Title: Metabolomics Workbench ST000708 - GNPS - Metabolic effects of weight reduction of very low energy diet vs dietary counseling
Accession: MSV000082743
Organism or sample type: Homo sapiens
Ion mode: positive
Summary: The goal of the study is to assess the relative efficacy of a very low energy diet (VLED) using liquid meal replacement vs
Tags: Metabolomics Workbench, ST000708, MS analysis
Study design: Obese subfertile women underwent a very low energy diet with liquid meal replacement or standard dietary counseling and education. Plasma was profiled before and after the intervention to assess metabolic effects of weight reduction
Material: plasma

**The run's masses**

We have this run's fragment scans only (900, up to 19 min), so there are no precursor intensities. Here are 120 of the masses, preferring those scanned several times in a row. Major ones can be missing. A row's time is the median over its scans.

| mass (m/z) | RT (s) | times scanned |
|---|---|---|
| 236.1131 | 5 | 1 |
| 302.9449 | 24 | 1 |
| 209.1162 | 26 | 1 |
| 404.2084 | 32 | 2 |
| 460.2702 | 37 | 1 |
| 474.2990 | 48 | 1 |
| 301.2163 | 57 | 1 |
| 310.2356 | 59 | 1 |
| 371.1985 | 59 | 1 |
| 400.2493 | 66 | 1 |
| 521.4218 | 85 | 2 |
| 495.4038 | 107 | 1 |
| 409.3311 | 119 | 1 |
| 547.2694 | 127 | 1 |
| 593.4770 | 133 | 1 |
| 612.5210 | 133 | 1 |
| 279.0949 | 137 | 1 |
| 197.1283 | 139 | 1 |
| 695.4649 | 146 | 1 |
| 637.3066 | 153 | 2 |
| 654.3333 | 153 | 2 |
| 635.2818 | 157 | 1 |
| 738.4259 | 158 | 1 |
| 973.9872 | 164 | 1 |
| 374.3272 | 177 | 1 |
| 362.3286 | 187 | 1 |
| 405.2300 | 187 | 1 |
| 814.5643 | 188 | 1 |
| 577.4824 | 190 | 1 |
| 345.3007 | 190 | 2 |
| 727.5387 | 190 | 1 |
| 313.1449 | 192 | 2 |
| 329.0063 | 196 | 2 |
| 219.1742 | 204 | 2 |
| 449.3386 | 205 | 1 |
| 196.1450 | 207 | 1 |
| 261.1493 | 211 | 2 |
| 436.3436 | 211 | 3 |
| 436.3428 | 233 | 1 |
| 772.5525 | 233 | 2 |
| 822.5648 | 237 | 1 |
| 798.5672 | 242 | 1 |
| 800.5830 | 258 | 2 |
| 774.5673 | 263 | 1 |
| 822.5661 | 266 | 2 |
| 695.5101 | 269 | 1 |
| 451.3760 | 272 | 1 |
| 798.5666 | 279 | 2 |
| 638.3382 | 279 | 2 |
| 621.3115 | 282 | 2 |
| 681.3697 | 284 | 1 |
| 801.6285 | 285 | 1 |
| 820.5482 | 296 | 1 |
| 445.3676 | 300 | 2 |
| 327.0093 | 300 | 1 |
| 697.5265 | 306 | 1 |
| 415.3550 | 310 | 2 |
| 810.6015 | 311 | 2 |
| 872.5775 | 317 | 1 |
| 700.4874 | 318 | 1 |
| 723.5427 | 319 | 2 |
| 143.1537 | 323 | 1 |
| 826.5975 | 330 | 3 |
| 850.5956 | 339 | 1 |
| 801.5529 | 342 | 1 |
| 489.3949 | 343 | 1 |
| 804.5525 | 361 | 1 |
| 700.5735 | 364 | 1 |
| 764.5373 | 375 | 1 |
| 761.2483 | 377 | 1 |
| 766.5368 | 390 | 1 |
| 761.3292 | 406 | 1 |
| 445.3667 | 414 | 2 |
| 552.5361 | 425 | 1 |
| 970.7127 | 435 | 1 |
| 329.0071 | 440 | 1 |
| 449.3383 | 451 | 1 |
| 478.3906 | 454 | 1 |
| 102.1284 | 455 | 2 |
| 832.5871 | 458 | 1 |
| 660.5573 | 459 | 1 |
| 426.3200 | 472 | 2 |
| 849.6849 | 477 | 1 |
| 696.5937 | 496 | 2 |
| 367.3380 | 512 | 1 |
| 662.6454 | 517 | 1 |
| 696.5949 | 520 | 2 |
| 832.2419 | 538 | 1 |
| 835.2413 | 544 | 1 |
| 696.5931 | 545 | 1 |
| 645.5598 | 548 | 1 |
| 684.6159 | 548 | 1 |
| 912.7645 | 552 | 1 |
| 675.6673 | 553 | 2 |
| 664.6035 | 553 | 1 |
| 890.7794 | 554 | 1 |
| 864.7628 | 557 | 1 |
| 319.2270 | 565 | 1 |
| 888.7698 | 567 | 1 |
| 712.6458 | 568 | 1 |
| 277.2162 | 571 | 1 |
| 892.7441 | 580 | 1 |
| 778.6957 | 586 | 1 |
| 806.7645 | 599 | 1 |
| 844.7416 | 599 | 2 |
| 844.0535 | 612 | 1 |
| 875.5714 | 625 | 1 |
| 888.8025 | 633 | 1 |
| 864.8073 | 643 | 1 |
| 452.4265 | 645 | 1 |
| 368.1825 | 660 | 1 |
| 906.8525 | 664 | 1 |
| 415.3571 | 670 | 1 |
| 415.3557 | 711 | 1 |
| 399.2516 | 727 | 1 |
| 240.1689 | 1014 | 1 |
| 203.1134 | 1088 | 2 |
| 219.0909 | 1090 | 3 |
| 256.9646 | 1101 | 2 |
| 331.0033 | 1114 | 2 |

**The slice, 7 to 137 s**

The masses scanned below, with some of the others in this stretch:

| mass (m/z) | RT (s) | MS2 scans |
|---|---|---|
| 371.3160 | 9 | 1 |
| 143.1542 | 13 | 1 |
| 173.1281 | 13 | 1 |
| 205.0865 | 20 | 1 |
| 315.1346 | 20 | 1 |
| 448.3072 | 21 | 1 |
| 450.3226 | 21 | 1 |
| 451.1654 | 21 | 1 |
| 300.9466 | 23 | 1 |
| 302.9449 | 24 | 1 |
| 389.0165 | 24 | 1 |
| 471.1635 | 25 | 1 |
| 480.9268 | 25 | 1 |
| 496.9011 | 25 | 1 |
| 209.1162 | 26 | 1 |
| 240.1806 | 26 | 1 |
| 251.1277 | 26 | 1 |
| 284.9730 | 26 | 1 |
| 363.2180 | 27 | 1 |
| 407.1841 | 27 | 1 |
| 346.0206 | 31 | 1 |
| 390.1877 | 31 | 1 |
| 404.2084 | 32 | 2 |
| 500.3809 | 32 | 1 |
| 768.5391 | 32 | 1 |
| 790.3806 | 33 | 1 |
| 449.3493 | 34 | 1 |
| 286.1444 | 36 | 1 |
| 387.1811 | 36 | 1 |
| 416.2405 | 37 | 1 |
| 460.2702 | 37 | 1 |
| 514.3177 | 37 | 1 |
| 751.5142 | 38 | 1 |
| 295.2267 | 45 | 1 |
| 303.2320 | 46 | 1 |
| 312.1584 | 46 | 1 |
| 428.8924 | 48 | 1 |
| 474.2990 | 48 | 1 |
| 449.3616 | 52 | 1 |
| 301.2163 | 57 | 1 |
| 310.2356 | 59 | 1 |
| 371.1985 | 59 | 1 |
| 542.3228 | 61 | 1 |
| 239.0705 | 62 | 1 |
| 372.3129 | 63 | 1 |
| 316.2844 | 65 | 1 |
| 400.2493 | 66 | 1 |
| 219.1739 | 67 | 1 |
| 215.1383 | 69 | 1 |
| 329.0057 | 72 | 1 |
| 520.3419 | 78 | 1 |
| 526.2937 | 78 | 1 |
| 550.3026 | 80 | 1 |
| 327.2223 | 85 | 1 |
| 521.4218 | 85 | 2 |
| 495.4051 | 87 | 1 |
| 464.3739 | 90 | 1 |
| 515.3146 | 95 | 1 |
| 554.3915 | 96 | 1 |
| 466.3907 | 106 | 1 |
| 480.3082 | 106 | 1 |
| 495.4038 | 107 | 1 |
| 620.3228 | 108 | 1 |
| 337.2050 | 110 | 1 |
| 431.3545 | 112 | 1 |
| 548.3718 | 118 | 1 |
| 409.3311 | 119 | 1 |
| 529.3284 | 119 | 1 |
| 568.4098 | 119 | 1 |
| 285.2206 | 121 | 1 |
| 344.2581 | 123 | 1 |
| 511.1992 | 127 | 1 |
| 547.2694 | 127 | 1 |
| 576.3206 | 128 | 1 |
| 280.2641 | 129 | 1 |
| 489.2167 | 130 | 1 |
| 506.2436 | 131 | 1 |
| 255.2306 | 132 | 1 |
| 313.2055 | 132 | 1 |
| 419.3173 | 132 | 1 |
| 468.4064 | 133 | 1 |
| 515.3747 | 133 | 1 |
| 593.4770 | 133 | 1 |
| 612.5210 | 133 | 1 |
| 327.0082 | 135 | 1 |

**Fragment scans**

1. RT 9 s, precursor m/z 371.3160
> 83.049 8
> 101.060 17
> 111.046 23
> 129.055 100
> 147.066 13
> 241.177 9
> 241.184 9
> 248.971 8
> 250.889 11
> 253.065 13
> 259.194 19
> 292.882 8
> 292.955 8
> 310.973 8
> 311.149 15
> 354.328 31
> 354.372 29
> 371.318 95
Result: The ion is C22H43O4+.

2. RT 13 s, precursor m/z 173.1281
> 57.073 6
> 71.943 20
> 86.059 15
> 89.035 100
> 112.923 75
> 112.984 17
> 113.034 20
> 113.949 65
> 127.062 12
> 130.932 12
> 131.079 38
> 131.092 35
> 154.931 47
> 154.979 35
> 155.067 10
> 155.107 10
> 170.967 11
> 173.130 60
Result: No confident match or formula.

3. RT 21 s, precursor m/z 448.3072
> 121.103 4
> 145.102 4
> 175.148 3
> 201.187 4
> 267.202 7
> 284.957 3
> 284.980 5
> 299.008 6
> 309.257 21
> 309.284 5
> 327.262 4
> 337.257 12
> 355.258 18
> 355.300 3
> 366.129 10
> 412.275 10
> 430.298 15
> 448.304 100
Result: Likely formula C26H41NO5 ([M+H]+, ion C26H42NO5+).

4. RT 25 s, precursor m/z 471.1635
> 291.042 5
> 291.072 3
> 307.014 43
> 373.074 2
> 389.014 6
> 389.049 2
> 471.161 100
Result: Best ion formula, uncertain: C20H32KO10+. This ion alone may not settle the call.

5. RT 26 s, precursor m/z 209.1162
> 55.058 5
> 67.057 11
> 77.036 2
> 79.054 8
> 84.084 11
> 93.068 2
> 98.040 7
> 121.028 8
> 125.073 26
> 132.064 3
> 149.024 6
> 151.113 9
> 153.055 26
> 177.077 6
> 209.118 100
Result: Low-mass fragments fit 153.055 C8H9O3+, 79.054 C6H7+.

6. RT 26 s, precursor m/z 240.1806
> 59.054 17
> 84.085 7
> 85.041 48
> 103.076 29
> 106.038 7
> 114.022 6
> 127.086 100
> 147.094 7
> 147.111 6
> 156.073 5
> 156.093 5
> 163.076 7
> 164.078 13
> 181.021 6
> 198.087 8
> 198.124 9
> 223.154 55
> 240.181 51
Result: Neutral losses: NH3 to 223.154.

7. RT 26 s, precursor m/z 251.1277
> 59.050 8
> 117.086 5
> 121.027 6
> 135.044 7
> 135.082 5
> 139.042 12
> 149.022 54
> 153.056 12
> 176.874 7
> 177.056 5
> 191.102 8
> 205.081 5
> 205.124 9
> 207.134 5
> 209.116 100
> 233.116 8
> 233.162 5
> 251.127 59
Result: Best ion formula, uncertain: C12H20NaO4+. The call may need more than this one scan. Estimated probability 0.64.
Assigned peaks:
- 121.027 C5H6NaO2+
- 135.044 C8H7O2+
- 209.116 C12H17O3+
- 233.116 C12H18NaO3+ (H2O lost)
- 251.127 precursor

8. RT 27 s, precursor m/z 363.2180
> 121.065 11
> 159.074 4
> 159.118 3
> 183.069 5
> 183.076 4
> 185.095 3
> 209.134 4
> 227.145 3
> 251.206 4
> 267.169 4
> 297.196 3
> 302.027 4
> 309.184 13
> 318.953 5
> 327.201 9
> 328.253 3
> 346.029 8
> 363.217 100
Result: Likely formula C21H30O5 ([M+H]+, ion C21H31O5+).

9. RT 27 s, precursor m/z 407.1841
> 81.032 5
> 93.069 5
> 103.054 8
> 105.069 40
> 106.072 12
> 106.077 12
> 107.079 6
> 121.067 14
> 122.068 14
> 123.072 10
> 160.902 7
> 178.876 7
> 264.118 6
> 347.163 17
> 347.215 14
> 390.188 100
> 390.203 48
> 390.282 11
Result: Appears at about the same time as scan 8, and the two masses fit one molecule, C21H30O5, as [M+H]+ there and [M+2Na-H]+ here. Without that clue: Neutral losses: C2H4O2 to 347.163. Low-mass fragments fit 103.054 C8H7+, 93.069 C7H9+.

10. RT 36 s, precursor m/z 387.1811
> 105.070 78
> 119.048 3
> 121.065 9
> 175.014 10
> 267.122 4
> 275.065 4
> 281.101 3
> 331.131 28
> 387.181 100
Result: [M+H]+ of C22H26O6; best candidate, uncertain: Cc1ccc(C2OC3COC(c4ccc(C)cc4)OC3C(C(O)CO)O2)cc1. Estimated probability 0.51.
Candidates for C22H26O6 [M+H]+, with the chance of each:
- Cc1ccc(C2OC3COC(c4ccc(C)cc4)OC3C(C(O)CO)O2)cc1 (51%)
- Cc1ccc(C2OCC(C(O)C(O)C3COC(c4ccc(C)cc4)O3)O2)cc1 (5%)
- something else (44%)
Assigned peaks:
- 105.070 C8H9+
- 119.048 C8H7O+
- 121.065 C8H9O+
- 267.122 C14H19O5+
- 281.101 C14H17O6+
- 387.181 precursor

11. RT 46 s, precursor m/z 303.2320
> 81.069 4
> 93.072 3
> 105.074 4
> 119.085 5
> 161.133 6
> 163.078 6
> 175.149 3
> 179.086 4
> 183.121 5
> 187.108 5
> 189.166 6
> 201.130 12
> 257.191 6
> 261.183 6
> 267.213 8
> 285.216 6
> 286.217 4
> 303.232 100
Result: The ion is C20H31O2+.

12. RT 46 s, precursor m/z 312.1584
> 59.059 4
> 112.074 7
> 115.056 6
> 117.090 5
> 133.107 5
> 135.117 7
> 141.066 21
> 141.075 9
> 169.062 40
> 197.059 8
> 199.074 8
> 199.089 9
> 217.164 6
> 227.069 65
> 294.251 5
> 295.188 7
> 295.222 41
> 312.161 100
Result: Best ion formula, uncertain: C19H22NO3+. This scan alone may not settle the call.

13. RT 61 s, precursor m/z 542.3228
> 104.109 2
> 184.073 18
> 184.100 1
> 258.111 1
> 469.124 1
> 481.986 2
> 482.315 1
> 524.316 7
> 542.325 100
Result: Likely the lipid LPC 20:5 (C28H48NO7P, [M+H]+). Estimated probability 0.80.
Assigned peaks:
- 184.073 C5H15NO4P+
- 524.316 C28H47NO6P+ (H2O lost)
- 542.325 precursor

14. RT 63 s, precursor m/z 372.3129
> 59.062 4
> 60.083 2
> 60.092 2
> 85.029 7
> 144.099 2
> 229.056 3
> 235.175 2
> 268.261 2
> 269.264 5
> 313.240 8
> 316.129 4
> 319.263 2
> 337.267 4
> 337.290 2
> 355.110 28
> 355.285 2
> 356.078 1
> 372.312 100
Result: The ion is C21H42NO4+. This scan alone may not settle the call.

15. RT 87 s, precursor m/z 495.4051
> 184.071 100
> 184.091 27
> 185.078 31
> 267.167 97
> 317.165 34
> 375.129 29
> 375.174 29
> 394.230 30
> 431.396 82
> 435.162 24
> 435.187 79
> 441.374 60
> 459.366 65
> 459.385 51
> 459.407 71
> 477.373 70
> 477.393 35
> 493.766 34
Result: Neutral losses: H2O to 477.393, 3 H2O to 441.374.

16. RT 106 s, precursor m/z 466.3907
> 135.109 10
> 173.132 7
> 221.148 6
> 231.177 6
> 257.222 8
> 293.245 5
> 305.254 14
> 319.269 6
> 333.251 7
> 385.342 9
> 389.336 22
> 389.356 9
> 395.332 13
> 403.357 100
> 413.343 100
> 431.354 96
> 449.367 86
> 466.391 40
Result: Neutral losses: H2O + NH3 to 431.354. Candidate ion formulas, none certain: C28H52NO4+ 0.88. If C28H52NO4+: assigned product ions: 431.354 C28H47O3+, 413.343 C28H45O2+, 403.357 C27H47O2+, 395.332 C28H43O+, 173.132 C13H17+.

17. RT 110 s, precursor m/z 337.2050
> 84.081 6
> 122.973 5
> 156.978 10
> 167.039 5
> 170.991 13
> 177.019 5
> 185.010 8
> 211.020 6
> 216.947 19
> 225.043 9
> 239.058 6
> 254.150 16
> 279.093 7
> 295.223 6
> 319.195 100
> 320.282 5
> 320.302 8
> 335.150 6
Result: Neutral losses: H2O to 319.195. Low-mass fragments fit 84.081 C5H10N+.

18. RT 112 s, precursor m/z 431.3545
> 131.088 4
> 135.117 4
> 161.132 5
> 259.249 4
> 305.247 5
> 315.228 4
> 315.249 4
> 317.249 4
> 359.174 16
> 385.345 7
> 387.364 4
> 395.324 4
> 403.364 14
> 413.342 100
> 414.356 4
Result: Best ion formula, uncertain: C28H47O3+. Estimated probability 0.85.
Assigned peaks:
- 135.117 C10H15+
- 161.132 C12H17+
- 305.247 C20H33O2+
- 385.345 C27H45O+ (CH2O2 lost)
- 413.342 C28H45O2+ (H2O lost)

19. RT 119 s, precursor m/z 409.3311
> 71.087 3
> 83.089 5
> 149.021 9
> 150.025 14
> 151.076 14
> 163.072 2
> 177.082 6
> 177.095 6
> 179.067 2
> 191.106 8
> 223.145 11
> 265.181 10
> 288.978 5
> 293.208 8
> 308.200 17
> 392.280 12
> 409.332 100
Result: Best ion formula, uncertain: C25H45O4+. This scan alone may not settle the call.

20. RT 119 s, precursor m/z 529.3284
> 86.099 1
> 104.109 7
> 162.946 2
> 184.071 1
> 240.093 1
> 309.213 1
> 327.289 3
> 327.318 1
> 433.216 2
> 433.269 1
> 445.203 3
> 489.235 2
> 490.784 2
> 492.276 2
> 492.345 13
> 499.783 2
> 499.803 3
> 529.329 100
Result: Best ion formula, uncertain: C26H51NaO7P+. This ion alone may not settle the call.

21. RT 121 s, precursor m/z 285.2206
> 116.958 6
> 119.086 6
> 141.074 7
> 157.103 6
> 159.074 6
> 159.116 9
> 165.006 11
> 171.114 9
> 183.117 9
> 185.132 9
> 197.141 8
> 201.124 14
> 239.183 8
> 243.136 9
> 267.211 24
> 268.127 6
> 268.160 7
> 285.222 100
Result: Best ion formula, uncertain: C20H29O+. This scan alone may not settle the call.

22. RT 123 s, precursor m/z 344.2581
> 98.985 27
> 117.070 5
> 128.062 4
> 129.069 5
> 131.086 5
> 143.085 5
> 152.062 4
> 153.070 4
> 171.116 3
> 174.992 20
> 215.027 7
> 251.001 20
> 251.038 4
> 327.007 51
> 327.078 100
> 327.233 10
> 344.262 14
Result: Best ion formula, uncertain: C22H34NO2+. This scan alone may not settle the call. Much of the strong signal is not assigned to this ion.

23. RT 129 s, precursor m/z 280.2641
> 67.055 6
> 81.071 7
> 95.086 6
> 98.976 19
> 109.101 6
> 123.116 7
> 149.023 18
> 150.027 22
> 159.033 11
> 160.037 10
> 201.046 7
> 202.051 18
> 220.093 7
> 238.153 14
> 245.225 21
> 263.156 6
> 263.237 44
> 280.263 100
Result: Best ion formula, uncertain: C18H34NO+.

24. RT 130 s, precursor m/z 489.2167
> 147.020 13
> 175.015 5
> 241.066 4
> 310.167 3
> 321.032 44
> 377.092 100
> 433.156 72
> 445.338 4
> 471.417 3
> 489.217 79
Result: Best ion formula, uncertain: C23H39O7P2+. This ion alone may not settle the call. Estimated probability 0.78.
Assigned peaks:
- 147.020 C5H8O3P+
- 175.015 C6H8O4P+
- 377.092 C15H23O7P2+
- 433.156 C19H31O7P2+ (C4H8 lost)
- 489.217 precursor

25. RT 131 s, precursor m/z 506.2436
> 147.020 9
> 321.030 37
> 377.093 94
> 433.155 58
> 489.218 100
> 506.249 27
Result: Likely formula C23H38O7P2 ([M+NH4]+, ion C23H42NO7P2+). Estimated probability 0.81.
Candidates for C23H38O7P2 [M+NH4]+, with the chance of each:
- CC(C)(C)c1cc(C(C)(C)C)c(OP2OCC3(CO2)COP(=O)(O)OC3)c(C(C)(C)C)c1 (in silico) (18%)
- something else (82%)
Assigned peaks:
- 147.020 C5H8O3P+
- 321.030 C11H15O7P2+
- 377.093 C15H23O7P2+
- 433.155 C19H31O7P2+ (C4H11N lost)
- 489.218 C23H39O7P2+ (NH3 lost)
- 506.249 precursor

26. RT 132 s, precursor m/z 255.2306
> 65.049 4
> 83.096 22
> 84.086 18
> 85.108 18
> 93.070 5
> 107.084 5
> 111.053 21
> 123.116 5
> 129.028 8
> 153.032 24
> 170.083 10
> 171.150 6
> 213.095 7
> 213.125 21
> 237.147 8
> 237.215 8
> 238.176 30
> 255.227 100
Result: Low-mass fragments fit 123.116 C9H15+.

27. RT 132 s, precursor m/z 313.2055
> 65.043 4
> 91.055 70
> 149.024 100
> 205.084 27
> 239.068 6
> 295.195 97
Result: Neutral losses: H2O to 295.195. Low-mass fragments fit 91.055 C7H7+. Possible markers: 91.055 (benzyl or tropylium).

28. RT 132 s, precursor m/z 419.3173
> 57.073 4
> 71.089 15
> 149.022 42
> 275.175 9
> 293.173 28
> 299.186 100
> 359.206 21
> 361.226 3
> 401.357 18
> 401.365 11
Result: Best ion formula, uncertain: C26H43O4+.

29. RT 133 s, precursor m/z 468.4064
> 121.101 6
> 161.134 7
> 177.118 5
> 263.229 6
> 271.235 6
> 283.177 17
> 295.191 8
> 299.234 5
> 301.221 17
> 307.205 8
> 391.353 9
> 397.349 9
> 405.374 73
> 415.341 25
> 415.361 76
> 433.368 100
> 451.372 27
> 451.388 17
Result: Best ion formula, uncertain: C28H54NO4+. This scan alone may not settle the call.

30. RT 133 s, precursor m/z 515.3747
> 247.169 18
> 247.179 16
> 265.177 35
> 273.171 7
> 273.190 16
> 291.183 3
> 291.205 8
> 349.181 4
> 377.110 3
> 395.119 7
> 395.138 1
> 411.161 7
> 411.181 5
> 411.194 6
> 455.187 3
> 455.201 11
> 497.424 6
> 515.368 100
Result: Best ion formula, uncertain: C30H52NaO5+. This scan alone may not settle the call.

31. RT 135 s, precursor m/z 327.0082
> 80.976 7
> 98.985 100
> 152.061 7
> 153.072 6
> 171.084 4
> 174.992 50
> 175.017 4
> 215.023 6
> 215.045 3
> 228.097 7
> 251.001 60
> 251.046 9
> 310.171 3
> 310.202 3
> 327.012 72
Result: Best ion formula, uncertain: C9H19Cl3O4P+.

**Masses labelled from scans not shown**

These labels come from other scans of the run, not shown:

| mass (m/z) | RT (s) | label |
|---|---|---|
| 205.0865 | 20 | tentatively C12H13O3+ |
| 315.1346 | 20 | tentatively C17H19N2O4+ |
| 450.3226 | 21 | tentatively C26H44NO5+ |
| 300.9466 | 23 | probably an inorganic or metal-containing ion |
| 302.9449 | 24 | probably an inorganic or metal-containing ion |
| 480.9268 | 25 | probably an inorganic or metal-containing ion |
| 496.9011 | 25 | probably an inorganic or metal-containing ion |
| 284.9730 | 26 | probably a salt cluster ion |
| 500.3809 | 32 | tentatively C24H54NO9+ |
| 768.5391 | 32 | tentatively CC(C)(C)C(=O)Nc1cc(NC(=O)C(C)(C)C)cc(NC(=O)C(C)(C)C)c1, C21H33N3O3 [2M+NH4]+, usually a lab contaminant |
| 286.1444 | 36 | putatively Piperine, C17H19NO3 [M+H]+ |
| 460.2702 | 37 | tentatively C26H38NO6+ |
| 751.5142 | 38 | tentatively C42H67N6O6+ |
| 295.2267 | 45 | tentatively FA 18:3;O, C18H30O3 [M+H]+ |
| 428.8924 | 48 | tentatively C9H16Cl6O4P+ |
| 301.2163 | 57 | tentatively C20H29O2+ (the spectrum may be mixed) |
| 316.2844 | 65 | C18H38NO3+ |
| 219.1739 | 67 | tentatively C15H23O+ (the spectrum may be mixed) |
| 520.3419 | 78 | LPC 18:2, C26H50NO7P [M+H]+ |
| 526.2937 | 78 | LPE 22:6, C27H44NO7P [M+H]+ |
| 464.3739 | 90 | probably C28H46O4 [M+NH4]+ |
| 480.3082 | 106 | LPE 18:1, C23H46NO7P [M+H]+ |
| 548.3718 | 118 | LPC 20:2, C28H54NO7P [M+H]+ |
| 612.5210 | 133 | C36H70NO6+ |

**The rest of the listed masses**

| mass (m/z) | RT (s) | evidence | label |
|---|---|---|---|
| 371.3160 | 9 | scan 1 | probably C22H43O4+ |
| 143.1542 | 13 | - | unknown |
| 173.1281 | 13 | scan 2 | unknown |
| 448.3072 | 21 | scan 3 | probably C26H41NO5 [M+H]+ |
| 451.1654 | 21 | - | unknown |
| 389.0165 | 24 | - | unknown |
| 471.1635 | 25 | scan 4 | tentatively C20H32KO10+ |
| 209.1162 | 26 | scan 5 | unknown |
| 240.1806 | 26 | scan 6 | unknown |
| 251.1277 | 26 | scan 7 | tentatively C12H20NaO4+ |
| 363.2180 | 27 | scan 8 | probably C21H30O5 [M+H]+ |
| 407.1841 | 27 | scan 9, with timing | probably [M+2Na-H]+ of the molecule that gives 363.2180 (C21H30O5) |
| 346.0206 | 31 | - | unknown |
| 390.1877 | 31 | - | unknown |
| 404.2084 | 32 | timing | probably [M+NH4]+ of the molecule that gives 387.1811 (C22H26O6) |
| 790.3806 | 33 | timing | probably [2M+NH4]+ of the molecule that gives 387.1811 (C22H26O6) |
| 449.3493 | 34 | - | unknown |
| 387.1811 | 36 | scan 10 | tentatively Cc1ccc(C2OC3COC(c4ccc(C)cc4)OC3C(C(O)CO)O2)cc1, C22H26O6 [M+H]+ |
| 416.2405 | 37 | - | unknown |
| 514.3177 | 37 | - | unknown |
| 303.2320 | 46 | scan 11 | probably C20H31O2+ |
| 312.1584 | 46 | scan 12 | tentatively C19H22NO3+ |
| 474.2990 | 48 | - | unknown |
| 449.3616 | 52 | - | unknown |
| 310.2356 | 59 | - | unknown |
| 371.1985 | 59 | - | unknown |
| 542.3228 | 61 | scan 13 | likely LPC 20:5, C28H48NO7P [M+H]+ |
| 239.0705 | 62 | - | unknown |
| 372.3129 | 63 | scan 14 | probably C21H42NO4+ |
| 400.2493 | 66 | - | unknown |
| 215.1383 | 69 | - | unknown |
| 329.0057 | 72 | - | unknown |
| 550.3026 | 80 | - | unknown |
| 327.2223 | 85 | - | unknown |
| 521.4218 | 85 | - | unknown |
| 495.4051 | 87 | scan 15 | unknown |
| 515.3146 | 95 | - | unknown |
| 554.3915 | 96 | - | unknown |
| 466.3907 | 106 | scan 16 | unknown |
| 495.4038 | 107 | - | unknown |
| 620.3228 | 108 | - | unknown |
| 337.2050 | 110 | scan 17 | unknown |
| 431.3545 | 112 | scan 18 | tentatively C28H47O3+ |
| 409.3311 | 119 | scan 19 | tentatively C25H45O4+ |
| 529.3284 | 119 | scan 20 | tentatively C26H51NaO7P+ |
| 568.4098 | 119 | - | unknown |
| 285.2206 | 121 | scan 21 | tentatively C20H29O+ |
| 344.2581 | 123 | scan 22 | tentatively C22H34NO2+ (the spectrum may be mixed) |
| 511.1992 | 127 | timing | probably [M+Na]+ of the molecule that gives 506.2436 (C23H38O7P2) |
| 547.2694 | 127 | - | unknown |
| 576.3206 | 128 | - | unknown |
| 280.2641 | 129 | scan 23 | tentatively C18H34NO+ |
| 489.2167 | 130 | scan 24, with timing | probably [M+H]+ of the molecule that gives 506.2436 (C23H38O7P2) |
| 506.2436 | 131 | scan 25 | probably C23H38O7P2 [M+NH4]+ |
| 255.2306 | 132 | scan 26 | unknown |
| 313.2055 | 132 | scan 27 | unknown |
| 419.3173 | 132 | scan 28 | tentatively C26H43O4+ |
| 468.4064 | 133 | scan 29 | tentatively C28H54NO4+ |
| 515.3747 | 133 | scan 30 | tentatively C30H52NaO5+ |
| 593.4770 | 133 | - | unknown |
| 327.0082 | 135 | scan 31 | tentatively C9H19Cl3O4P+ |

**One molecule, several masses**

- At 27 s, 2 masses probably come from one molecule, C21H30O5: 363.2180 [M+H]+ and 407.1841 [M+2Na-H]+.
- At 36 s, 3 masses probably come from one molecule, tentatively Cc1ccc(C2OC3COC(c4ccc(C)cc4)OC3C(C(O)CO)O2)cc1 (C22H26O6): 387.1811 [M+H]+, 404.2084 [M+NH4]+ and 790.3806 [2M+NH4]+.
- At 131 s, 3 masses probably come from one molecule, C23H38O7P2: 506.2436 [M+NH4]+, 489.2167 [M+H]+ and 511.1992 [M+Na]+.